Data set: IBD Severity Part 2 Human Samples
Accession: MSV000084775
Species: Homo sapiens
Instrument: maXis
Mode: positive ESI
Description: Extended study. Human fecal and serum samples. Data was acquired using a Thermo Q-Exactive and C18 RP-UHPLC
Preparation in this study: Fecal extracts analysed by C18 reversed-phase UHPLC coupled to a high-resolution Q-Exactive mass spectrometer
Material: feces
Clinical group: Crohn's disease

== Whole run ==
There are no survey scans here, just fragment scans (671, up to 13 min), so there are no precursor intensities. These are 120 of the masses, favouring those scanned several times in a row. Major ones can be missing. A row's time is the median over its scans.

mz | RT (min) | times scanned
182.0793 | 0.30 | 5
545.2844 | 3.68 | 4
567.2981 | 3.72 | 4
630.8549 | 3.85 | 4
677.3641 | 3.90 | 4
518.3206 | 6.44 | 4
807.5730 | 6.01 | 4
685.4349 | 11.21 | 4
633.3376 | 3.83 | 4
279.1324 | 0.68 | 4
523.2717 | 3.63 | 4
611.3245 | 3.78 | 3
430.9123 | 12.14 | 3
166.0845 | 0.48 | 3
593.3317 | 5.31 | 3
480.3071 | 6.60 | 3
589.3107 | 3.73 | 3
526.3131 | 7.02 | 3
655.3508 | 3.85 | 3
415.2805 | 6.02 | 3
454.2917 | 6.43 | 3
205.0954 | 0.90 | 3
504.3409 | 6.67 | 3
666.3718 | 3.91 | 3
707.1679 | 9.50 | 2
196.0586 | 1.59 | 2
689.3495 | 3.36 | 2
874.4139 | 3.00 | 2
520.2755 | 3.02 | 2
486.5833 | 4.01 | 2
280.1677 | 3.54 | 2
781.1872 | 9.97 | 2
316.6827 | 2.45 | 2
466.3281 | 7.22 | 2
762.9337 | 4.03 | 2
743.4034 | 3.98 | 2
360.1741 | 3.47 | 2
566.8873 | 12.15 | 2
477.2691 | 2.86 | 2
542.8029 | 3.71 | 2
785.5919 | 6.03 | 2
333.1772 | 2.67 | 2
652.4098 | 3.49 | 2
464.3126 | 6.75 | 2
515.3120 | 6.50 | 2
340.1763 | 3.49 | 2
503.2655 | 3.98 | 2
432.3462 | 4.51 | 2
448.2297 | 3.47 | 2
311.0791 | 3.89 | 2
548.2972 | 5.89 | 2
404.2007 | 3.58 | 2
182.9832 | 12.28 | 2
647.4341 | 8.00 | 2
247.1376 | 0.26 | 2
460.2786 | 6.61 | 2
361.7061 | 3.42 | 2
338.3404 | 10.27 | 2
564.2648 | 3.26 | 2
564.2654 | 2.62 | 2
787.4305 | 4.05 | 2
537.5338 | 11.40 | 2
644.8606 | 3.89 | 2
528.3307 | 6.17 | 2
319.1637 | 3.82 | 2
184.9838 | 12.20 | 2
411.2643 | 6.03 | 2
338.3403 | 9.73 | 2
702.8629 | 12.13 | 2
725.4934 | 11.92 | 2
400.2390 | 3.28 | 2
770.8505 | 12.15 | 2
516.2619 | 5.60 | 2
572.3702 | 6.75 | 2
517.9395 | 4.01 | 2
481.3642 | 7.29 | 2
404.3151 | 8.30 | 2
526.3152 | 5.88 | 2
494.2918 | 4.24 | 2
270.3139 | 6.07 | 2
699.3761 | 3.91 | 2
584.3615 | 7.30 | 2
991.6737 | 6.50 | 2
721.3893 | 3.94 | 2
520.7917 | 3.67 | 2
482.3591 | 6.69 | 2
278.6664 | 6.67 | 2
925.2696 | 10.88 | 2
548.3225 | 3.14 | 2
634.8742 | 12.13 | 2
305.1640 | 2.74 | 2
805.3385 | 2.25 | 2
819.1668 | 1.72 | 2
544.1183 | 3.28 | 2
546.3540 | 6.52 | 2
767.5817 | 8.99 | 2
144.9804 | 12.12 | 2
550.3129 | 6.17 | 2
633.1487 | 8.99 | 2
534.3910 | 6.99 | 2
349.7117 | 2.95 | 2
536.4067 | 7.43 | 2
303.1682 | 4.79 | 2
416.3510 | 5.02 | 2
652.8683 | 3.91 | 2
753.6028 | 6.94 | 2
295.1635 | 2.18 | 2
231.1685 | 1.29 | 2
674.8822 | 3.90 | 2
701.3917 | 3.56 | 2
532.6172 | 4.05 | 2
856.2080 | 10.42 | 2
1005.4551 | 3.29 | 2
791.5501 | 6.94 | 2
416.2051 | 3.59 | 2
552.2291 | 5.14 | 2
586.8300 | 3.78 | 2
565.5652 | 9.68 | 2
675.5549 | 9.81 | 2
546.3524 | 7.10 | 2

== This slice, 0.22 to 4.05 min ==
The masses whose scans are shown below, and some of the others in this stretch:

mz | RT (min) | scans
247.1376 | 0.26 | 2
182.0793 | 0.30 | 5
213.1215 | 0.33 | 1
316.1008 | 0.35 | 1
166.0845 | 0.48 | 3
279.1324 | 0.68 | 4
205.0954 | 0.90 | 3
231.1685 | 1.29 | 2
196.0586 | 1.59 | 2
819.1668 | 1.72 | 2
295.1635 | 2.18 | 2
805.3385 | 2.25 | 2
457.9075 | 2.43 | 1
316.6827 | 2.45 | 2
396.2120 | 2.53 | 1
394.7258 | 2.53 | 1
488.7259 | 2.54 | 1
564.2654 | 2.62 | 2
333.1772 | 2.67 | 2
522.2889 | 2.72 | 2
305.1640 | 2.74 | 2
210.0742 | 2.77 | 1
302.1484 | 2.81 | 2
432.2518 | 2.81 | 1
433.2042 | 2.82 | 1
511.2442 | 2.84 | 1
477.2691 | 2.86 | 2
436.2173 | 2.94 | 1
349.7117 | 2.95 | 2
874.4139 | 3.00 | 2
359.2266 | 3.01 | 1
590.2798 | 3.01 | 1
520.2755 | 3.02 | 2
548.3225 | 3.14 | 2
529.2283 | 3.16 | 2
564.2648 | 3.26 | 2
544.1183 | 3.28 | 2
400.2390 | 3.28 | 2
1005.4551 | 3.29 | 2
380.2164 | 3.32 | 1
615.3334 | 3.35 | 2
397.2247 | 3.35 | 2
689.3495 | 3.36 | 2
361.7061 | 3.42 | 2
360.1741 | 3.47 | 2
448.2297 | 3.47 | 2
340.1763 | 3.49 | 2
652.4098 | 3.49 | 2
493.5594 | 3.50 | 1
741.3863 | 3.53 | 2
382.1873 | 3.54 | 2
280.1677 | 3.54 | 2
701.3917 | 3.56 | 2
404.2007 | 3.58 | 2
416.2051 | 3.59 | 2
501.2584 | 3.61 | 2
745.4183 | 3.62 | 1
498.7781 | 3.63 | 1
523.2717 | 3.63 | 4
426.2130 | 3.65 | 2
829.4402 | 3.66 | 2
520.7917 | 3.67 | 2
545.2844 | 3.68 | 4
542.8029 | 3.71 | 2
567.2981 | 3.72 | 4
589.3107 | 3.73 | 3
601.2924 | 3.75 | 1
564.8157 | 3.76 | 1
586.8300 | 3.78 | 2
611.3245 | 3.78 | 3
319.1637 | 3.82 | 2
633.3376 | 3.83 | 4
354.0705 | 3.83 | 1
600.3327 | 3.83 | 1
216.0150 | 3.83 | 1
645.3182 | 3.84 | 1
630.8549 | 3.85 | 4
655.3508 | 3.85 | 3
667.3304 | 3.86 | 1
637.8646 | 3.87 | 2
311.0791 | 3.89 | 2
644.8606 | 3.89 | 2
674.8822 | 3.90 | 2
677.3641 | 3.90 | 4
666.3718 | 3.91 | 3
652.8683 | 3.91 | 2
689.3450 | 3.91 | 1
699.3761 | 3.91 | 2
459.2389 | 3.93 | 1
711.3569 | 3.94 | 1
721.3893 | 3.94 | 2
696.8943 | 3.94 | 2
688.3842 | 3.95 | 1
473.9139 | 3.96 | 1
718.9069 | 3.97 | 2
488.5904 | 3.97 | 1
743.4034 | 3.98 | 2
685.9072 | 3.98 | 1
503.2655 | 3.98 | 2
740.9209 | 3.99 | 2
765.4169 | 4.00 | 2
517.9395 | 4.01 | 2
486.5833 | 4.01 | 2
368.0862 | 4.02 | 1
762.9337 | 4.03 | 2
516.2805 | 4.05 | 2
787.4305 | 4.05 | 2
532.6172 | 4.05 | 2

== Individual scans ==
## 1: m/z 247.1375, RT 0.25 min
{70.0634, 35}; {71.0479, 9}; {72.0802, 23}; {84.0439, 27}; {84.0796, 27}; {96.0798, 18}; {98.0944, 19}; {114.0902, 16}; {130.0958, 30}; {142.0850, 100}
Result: [M+H]+ of C9H18N4O4; best candidate, uncertain: Octopine, CC(NC(CCCNC(=N)N)C(=O)O)C(=O)O. Confidence 0.64. Likely class: Carboxylic acids and derivatives.
Candidates for C9H18N4O4 [M+H]+, with the chance of each: Octopine, CC(NC(CCCNC(=N)N)C(=O)O)C(=O)O (0.64); something else (0.36)
Annotated peaks: m/z 70.0634 C4H8N+ loss of C5H11N3O4; m/z 71.0479 C4H7O+ loss of C5H12N4O3; m/z 72.0802 C4H10N+ loss of C5H9N3O4; m/z 84.0439 C4H6NO+ loss of C5H13N3O3; m/z 84.0796 C5H10N+ loss of C4H9N3O4; m/z 96.0798 C6H10N+ loss of C3H9N3O4; m/z 98.0944 C6H12N+ loss of C3H7N3O4; m/z 114.0902 C6H12NO+ loss of C3H7N3O3; m/z 130.0958 C5H12N3O+ loss of C4H7NO3; m/z 142.0850 C7H12NO2+ loss of C2H7N3O2

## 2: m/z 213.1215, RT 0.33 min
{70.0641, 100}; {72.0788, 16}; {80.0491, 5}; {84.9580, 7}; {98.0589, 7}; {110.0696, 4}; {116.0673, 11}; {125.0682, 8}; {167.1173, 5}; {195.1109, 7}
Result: Likely Pro-Pro, O=C(O)C1CCCN1C(=O)C1CCCN1 or a close isomer (C10H16N2O3, [M+H]+). Confidence 0.71. Likely class: Carboxylic acids and derivatives.
Annotated peaks: m/z 70.0641 C4H8N+ loss of C6H9NO3; m/z 72.0788 C4H10N+ loss of C6H7NO3; m/z 80.0491 C5H6N+ loss of C5H11NO3; m/z 98.0589 C5H8NO+ loss of C5H9NO2; m/z 167.1173 C9H15N2O+ loss of CH2O2; m/z 195.1109 C10H15N2O2+ loss of H2O

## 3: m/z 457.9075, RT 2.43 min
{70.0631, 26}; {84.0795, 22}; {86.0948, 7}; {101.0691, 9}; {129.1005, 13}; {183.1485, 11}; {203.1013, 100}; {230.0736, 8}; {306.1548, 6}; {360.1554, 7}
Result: Fragments with one fitting formula: 101.0691 C4H9N2O+, 86.0948 C5H12N+, 84.0795 C5H10N+.

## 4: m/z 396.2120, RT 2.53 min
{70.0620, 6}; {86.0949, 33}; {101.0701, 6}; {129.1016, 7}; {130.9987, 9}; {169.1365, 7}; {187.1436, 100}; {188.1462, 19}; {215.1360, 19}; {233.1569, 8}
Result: Ion C19H30N3O6+, likely [M+H]+ of C19H29N3O6; structure open. Confidence 0.94. Likely class: Polypeptides.
Candidates for C19H29N3O6 [M+H]+, with the chance of each: Thr-Leu-Tyr, CC(C)CC(NC(=O)C(N)C(C)O)C(=O)NC(Cc1ccc(O)cc1)C(=O)O (0.27); Thr-Ile-Tyr, CCC(C)C(NC(=O)C(N)C(C)O)C(=O)NC(Cc1ccc(O)cc1)C(=O)O (0.11); something else (0.62)
Annotated peaks: m/z 86.0949 C5H12N+; m/z 101.0701 C4H9N2O+; m/z 129.1016 C6H13N2O+; m/z 187.1436 C9H19N2O2+; m/z 215.1360 C10H19N2O3+ loss of C9H11NO3

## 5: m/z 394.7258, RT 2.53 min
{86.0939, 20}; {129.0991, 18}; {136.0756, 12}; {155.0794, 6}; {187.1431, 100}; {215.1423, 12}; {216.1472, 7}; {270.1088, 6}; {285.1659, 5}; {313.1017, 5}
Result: Fragments with one fitting formula: 136.0756 C8H10NO+.

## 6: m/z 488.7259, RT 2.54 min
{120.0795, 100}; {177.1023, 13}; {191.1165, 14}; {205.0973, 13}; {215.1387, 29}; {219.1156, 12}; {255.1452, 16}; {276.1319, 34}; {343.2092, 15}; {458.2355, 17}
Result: Fragments with one fitting formula: 120.0795 C8H10N+.

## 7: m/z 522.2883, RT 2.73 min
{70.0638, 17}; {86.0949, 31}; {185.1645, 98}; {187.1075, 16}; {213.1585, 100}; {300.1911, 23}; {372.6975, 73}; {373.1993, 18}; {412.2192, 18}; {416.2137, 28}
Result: Fragments with one fitting formula: 86.0949 C5H12N+, 70.0638 C4H8N+.

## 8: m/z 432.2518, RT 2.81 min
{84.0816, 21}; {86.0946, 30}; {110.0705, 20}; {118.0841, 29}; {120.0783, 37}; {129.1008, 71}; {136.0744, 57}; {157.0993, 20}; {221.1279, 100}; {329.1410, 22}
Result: Tentative formulas, best first: C20H38N3O5S+ 0.11. Fragments with one fitting formula: 157.0993 C12H13+, 118.0841 C5H12NO2+, 86.0946 C5H12N+.

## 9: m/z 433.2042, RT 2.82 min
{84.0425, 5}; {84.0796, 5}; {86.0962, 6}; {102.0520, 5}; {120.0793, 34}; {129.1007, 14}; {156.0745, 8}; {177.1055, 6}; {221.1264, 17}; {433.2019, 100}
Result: Fragments with one fitting formula: 120.0793 C8H10N+, 86.0962 C5H12N+, 84.0796 C5H10N+.

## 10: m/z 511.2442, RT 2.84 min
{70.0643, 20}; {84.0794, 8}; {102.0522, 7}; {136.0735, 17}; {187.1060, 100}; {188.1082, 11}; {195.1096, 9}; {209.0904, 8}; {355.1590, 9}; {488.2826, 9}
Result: Fragments with one fitting formula: 84.0794 C5H10N+, 70.0643 C4H8N+.

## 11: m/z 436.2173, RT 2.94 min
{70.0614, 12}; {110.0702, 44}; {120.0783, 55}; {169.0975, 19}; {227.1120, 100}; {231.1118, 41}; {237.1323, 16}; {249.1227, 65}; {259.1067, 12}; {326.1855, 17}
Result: Not annotated.

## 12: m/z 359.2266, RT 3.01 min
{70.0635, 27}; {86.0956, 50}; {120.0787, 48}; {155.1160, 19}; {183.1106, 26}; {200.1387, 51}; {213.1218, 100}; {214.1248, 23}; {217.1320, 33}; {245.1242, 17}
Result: Ion C16H31N4O5+, likely [M+H]+ of C16H30N4O5; structure open. A better scan would help confirm this. Confidence 0.75.
Candidates for C16H30N4O5 [M+H]+, with the chance of each: Asn-Leu-Leu, CC(C)CC(NC(=O)C(CC(C)C)NC(=O)C(N)CC(N)=O)C(=O)O (0.21); something else (0.79)
Annotated peaks: m/z 70.0635 C4H8N+; m/z 86.0956 C5H12N+; m/z 120.0787 C8H10N+; m/z 155.1160 C8H15N2O+; m/z 183.1106 C9H15N2O2+ loss of C7H16N2O3; m/z 213.1218 C10H17N2O3+ loss of C6H14N2O2; m/z 217.1320 C13H17N2O+; m/z 245.1242 C14H17N2O2+

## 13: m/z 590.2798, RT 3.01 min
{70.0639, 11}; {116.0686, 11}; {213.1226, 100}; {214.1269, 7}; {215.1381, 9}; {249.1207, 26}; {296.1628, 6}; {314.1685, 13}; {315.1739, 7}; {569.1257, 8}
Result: Fragments with one fitting formula: 116.0686 C5H10NO2+, 70.0639 C4H8N+.

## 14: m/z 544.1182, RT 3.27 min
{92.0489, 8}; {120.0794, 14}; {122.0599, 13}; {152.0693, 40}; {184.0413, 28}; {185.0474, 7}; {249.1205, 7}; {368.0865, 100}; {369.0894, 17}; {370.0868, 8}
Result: Tentative formulas, best first: C21H26N3O12S+ 0.10. Losses from the precursor: C6H8O6 to 368.0865. Fragments with one fitting formula: 122.0599 C7H8NO+, 120.0794 C8H10N+, 92.0489 C6H6N+.

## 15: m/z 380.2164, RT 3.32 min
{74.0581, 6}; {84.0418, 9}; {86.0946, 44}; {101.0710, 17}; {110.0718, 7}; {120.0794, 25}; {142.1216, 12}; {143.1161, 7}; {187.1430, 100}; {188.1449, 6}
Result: [M+H]+ of C19H29N3O5; a weak lead is Thr-Ile-Phe, CCC(C)C(NC(=O)C(N)C(C)O)C(=O)NC(Cc1ccccc1)C(=O)O or something close to it. Confidence 0.52. Likely class: Polypeptides.
Candidates for C19H29N3O5 [M+H]+, with the chance of each: Thr-Ile-Phe, CCC(C)C(NC(=O)C(N)C(C)O)C(=O)NC(Cc1ccccc1)C(=O)O (0.44); Thr-Leu-Phe, CC(C)CC(NC(=O)C(N)C(C)O)C(=O)NC(Cc1ccccc1)C(=O)O (0.07); something else (0.49)
Annotated peaks: m/z 74.0581 C3H8NO+; m/z 86.0946 C5H12N+; m/z 101.0710 C4H9N2O+; m/z 120.0794 C8H10N+; m/z 142.1216 C8H16NO+; m/z 143.1161 C7H15N2O+; m/z 187.1430 C9H19N2O2+ loss of C10H11NO3

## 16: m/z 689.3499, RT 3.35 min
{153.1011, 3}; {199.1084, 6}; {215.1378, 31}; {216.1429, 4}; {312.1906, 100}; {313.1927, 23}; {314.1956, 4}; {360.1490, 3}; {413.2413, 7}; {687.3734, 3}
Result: Ion C33H49N6O10+, likely [M+H]+ of C33H48N6O10; structure open. Confidence 0.95. Likely class: Polypeptides.
Candidates for C33H48N6O10 [M+H]+, with the chance of each: CC(C)C(NC(=O)C1CCCN1C(=O)C1CCCN1C(=O)C(NC(=O)C(Cc1ccccc1)NC(=O)C(N)CCC(=O)O)C(C)O)C(=O)O (in silico) (0.21); something else (0.79)
Annotated peaks: m/z 215.1378 C10H19N2O3+

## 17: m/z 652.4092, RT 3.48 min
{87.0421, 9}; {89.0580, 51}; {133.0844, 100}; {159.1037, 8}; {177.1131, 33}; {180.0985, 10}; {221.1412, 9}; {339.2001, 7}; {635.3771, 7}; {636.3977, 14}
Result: Ion formula C28H62NO15+; adduct and structure open. Confidence 1.00. Likely class: Organooxygen compounds.
Annotated peaks: m/z 87.0421 C4H7O2+; m/z 89.0580 C4H9O2+; m/z 133.0844 C6H13O3+; m/z 177.1131 C11H15NO+•; m/z 635.3771 C28H59O15+ loss of NH3

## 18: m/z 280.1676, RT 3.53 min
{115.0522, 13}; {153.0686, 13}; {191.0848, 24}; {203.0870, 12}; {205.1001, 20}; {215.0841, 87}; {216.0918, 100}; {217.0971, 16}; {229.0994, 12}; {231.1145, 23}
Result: Ion formula C19H22NO+; adduct and structure open. Confidence 1.00. Likely class: Dibenzocycloheptenes.
Annotated peaks: m/z 115.0522 C9H7+ loss of C10H15NO; m/z 153.0686 C12H9+ loss of C7H13NO; m/z 191.0848 C15H11+ loss of C4H11NO; m/z 205.1001 C16H13+ loss of C3H9NO; m/z 216.0918 C17H12+•; m/z 231.1145 C18H15+

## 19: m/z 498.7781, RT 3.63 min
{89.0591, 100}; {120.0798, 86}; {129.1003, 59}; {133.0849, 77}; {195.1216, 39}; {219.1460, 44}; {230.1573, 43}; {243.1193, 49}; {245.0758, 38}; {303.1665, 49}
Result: Fragments with one fitting formula: 120.0798 C8H10N+, 89.0591 C4H9O2+.

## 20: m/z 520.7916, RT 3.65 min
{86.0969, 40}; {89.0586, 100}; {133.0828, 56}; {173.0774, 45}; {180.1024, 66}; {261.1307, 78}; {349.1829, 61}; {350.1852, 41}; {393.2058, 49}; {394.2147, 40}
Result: Fragments with one fitting formula: 89.0586 C4H9O2+.

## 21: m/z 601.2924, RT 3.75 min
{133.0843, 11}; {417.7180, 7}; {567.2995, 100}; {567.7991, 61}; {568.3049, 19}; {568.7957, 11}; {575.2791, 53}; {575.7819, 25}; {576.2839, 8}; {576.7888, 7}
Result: Losses from the precursor: H2S to 567.2995.

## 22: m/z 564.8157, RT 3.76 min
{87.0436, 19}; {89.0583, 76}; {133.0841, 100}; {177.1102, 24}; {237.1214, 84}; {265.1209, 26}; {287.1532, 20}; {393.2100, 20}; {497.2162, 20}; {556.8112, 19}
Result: Fragments with one fitting formula: 89.0583 C4H9O2+, 87.0436 C4H7O2+.

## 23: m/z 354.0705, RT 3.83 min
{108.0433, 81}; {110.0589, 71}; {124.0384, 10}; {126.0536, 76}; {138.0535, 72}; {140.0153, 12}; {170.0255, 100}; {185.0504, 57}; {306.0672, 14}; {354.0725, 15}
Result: Neutral formula C15H13F2N3O3S ([M+H]+); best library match 4'-O-Demethyl pantoprazole sulfide, SMILES COc1c(CSc2nc3ccc(OC(F)F)cc3[nH]2)[nH]ccc1=O.

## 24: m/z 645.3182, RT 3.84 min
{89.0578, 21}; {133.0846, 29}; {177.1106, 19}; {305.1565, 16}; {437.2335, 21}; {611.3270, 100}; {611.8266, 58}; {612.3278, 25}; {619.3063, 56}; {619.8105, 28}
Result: Losses from the precursor: H2S to 611.3270. Fragments with one fitting formula: 89.0578 C4H9O2+.

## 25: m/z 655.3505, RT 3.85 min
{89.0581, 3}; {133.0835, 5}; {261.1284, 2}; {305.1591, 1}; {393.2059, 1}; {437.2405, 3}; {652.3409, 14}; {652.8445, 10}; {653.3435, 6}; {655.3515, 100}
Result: Fragments with one fitting formula: 89.0581 C4H9O2+.

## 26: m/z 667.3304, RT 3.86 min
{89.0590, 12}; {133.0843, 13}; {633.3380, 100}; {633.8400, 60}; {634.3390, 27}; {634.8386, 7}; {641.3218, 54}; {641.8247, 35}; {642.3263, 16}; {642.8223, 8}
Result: Losses from the precursor: H2S to 633.3380. Fragments with one fitting formula: 89.0590 C4H9O2+.

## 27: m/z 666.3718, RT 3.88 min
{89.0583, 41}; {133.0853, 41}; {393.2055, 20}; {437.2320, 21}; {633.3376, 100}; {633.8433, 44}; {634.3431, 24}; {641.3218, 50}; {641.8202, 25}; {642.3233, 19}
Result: Fragments with one fitting formula: 133.0853 C6H13O3+, 89.0583 C4H9O2+.

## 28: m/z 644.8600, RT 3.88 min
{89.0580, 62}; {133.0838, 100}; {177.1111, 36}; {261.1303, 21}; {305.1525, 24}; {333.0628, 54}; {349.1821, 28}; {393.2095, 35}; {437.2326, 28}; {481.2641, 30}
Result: Fragments with one fitting formula: 89.0580 C4H9O2+.

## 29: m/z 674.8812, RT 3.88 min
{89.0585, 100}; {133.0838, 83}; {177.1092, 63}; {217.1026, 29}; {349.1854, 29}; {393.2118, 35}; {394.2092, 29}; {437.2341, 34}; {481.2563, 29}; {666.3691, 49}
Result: Fragments with one fitting formula: 89.0585 C4H9O2+.

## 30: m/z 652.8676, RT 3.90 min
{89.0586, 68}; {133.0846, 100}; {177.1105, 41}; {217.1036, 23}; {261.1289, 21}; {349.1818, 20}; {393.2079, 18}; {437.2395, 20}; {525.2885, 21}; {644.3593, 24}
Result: Fragments with one fitting formula: 89.0586 C4H9O2+.

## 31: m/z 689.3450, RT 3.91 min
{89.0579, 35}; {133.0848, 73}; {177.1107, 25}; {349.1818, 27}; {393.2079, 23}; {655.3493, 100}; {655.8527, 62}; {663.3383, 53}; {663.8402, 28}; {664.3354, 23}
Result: Losses from the precursor: H2S to 655.3493. Fragments with one fitting formula: 89.0579 C4H9O2+.

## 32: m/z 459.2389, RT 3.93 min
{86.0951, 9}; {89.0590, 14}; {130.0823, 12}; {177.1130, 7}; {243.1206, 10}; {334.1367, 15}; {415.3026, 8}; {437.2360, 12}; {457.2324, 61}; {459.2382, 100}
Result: Fragments with one fitting formula: 89.0590 C4H9O2+, 86.0951 C5H12N+.

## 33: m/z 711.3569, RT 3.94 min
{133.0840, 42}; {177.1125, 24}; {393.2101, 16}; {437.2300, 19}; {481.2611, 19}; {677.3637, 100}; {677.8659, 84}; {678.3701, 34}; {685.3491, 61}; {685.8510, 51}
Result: Losses from the precursor: H2S to 677.3637.

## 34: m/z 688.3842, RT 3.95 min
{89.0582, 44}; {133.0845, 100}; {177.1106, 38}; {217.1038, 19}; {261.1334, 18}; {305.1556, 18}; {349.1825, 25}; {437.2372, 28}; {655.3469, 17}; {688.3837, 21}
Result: Fragments with one fitting formula: 89.0582 C4H9O2+.

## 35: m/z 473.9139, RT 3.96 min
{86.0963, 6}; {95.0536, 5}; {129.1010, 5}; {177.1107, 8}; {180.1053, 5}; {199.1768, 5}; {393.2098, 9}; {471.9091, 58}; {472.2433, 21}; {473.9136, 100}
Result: Fragments with one fitting formula: 86.0963 C5H12N+.

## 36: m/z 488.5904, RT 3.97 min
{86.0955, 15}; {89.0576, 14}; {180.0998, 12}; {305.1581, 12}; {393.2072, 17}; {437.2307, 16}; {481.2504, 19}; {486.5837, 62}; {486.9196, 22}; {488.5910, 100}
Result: Fragments with one fitting formula: 89.0576 C4H9O2+, 86.0955 C5H12N+.

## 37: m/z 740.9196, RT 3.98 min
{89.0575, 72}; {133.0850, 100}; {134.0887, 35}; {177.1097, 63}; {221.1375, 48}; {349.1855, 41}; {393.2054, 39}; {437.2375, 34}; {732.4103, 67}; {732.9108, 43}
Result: Fragments with one fitting formula: 89.0575 C4H9O2+.

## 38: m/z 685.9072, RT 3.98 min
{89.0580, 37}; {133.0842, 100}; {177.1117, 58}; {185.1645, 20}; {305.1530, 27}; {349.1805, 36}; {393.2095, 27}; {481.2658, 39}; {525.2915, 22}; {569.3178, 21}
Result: Fragments with one fitting formula: 89.0580 C4H9O2+.

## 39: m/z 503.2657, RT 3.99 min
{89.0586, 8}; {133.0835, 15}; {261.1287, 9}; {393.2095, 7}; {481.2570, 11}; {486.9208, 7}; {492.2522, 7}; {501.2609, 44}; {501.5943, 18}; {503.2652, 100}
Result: Fragments with one fitting formula: 89.0586 C4H9O2+.

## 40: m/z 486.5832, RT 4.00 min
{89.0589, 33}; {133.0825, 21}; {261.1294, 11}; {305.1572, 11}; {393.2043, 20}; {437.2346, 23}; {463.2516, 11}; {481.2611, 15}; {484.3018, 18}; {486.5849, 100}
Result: Fragments with one fitting formula: 89.0589 C4H9O2+.

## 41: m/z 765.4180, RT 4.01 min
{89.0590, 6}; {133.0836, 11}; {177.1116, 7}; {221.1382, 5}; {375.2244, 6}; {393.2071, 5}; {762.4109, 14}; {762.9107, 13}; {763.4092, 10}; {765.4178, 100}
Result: Fragments with one fitting formula: 89.0590 C4H9O2+.

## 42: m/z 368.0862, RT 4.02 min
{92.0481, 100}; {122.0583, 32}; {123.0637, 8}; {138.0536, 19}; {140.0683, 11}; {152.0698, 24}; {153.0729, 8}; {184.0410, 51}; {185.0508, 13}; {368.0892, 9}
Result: Putatively Pantoprazole sulfide (C16H15F2N3O3S, [M+H]+): COc1ccnc(CSc2nc3cc(OC(F)F)ccc3[nH]2)c1OC.
Annotated peaks: m/z 92.0481 C6H6N+; m/z 122.0583 C7H8NO+; m/z 185.0508 C8H7F2N2O+ loss of C8H9NO2S

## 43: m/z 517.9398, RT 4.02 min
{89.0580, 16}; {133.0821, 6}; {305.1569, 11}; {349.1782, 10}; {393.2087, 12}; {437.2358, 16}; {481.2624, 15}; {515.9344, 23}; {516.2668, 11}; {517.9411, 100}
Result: Fragments with one fitting formula: 89.0580 C4H9O2+.

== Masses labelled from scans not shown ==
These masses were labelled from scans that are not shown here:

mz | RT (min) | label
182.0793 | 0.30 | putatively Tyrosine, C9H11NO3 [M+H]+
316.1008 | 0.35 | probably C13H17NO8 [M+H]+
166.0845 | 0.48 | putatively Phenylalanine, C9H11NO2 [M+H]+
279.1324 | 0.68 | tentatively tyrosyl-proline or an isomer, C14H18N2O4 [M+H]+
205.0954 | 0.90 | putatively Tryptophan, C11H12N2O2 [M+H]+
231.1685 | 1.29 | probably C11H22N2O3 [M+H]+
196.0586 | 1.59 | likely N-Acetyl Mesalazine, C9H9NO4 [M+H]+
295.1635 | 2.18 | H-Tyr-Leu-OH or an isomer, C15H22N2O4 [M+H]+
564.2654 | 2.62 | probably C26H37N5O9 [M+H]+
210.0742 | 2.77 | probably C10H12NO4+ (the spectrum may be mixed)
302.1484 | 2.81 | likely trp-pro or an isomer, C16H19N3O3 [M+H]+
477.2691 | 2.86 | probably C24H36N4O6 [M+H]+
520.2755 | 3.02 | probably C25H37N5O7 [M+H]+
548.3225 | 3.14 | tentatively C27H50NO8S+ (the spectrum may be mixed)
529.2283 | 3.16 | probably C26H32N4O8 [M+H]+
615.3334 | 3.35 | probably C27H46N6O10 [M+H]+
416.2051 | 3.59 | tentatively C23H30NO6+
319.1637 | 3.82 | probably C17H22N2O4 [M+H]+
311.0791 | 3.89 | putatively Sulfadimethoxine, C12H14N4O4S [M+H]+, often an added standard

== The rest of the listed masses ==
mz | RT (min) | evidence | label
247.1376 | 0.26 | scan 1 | tentatively Octopine, C9H18N4O4 [M+H]+
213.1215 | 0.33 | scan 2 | likely Pro-Pro or an isomer, C10H16N2O3 [M+H]+
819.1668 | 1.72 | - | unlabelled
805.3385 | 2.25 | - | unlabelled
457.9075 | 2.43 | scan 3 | unlabelled
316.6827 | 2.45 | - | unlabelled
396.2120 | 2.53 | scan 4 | probably C19H29N3O6 [M+H]+
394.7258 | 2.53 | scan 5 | unlabelled
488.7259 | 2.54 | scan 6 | unlabelled
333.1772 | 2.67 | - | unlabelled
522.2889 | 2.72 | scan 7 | unlabelled
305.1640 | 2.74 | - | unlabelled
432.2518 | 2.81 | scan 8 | unlabelled
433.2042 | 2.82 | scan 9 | unlabelled
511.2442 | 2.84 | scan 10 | unlabelled
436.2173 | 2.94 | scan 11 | unlabelled
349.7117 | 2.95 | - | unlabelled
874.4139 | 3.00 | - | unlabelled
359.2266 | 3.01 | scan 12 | probably C16H30N4O5 [M+H]+
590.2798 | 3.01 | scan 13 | unlabelled
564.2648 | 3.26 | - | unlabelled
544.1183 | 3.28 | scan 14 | unlabelled
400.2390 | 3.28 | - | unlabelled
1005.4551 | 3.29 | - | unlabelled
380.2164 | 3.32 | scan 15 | tentatively Thr-Ile-Phe or an isomer, C19H29N3O5 [M+H]+
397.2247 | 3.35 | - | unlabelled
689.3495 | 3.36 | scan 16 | probably C33H48N6O10 [M+H]+
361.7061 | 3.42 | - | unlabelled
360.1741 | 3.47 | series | probably a PEG-type polymer or detergent, one of a series with steps of C2H4O
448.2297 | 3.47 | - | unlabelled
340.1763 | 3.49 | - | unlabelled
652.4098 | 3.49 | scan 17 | C28H62NO15+
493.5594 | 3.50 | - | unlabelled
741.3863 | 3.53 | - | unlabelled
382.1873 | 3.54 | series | probably a PEG-type polymer or detergent, one of a series with steps of C2H4O
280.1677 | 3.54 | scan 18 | C19H22NO+
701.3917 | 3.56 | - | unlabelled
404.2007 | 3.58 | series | probably a PEG-type polymer or detergent, one of a series with steps of C2H4O
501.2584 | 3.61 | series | probably a PEG-type polymer or detergent, one of a series with steps of C2H4O
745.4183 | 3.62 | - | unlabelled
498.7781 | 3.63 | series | probably a PEG-type polymer or detergent, one of a series with steps of C2H4O
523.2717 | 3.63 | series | probably a PEG-type polymer or detergent, one of a series with steps of C2H4O
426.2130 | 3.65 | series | probably a PEG-type polymer or detergent, one of a series with steps of C2H4O
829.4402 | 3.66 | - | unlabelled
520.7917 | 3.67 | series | probably a PEG-type polymer or detergent, one of a series with steps of C2H4O
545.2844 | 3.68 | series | probably a PEG-type polymer or detergent, one of a series with steps of C2H4O
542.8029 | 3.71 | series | probably a PEG-type polymer or detergent, one of a series with steps of C2H4O
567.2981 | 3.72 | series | probably a PEG-type polymer or detergent, one of a series with steps of C2H4O
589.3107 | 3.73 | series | probably a PEG-type polymer or detergent, one of a series with steps of C2H4O
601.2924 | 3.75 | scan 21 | unlabelled
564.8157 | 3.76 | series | probably a PEG-type polymer or detergent, one of a series with steps of C2H4O
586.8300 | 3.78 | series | probably a PEG-type polymer or detergent, one of a series with steps of C2H4O
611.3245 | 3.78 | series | probably a PEG-type polymer or detergent, one of a series with steps of C2H4O
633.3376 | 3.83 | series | probably a PEG-type polymer or detergent, one of a series with steps of C2H4O
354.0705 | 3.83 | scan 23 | putatively 4'-O-Demethyl pantoprazole sulfide, C15H13F2N3O3S [M+H]+
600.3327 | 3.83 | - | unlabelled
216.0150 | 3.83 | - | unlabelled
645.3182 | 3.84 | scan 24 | unlabelled
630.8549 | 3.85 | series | probably a PEG-type polymer or detergent, one of a series with steps of C2H4O
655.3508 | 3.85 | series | probably a PEG-type polymer or detergent, one of a series with steps of C2H4O
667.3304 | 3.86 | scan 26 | unlabelled
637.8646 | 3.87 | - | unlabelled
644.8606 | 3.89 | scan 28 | unlabelled
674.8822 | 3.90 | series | probably a PEG-type polymer or detergent, one of a series with steps of C2H4O
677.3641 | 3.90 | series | probably a PEG-type polymer or detergent, one of a series with steps of C2H4O
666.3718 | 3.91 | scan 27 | unlabelled
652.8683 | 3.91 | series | probably a PEG-type polymer or detergent, one of a series with steps of C2H4O
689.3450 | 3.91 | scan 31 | unlabelled
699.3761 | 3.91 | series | probably a PEG-type polymer or detergent, one of a series with steps of C2H4O
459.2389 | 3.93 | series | probably a PEG-type polymer or detergent, one of a series with steps of C2H4O
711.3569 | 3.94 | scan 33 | unlabelled
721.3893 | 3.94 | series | probably a PEG-type polymer or detergent, one of a series with steps of C2H4O
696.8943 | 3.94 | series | probably a PEG-type polymer or detergent, one of a series with steps of C2H4O
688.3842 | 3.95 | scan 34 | unlabelled
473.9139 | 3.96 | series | probably a PEG-type polymer or detergent, one of a series with steps of C2H4O
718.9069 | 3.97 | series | probably a PEG-type polymer or detergent, one of a series with steps of C2H4O
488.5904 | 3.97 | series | probably a PEG-type polymer or detergent, one of a series with steps of C2H4O
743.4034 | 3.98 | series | probably a PEG-type polymer or detergent, one of a series with steps of C2H4O
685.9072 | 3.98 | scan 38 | unlabelled
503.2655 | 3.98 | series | probably a PEG-type polymer or detergent, one of a series with steps of C2H4O
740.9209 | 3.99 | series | probably a PEG-type polymer or detergent, one of a series with steps of C2H4O
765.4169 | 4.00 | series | probably a PEG-type polymer or detergent, one of a series with steps of C2H4O
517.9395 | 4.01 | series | probably a PEG-type polymer or detergent, one of a series with steps of C2H4O
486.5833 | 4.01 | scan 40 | unlabelled
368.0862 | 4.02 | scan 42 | putatively Pantoprazole sulfide, C16H15F2N3O3S [M+H]+
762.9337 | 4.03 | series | probably a PEG-type polymer or detergent, one of a series with steps of C2H4O
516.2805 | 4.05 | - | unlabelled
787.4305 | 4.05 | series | probably a PEG-type polymer or detergent, one of a series with steps of C2H4O
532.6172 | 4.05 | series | probably a PEG-type polymer or detergent, one of a series with steps of C2H4O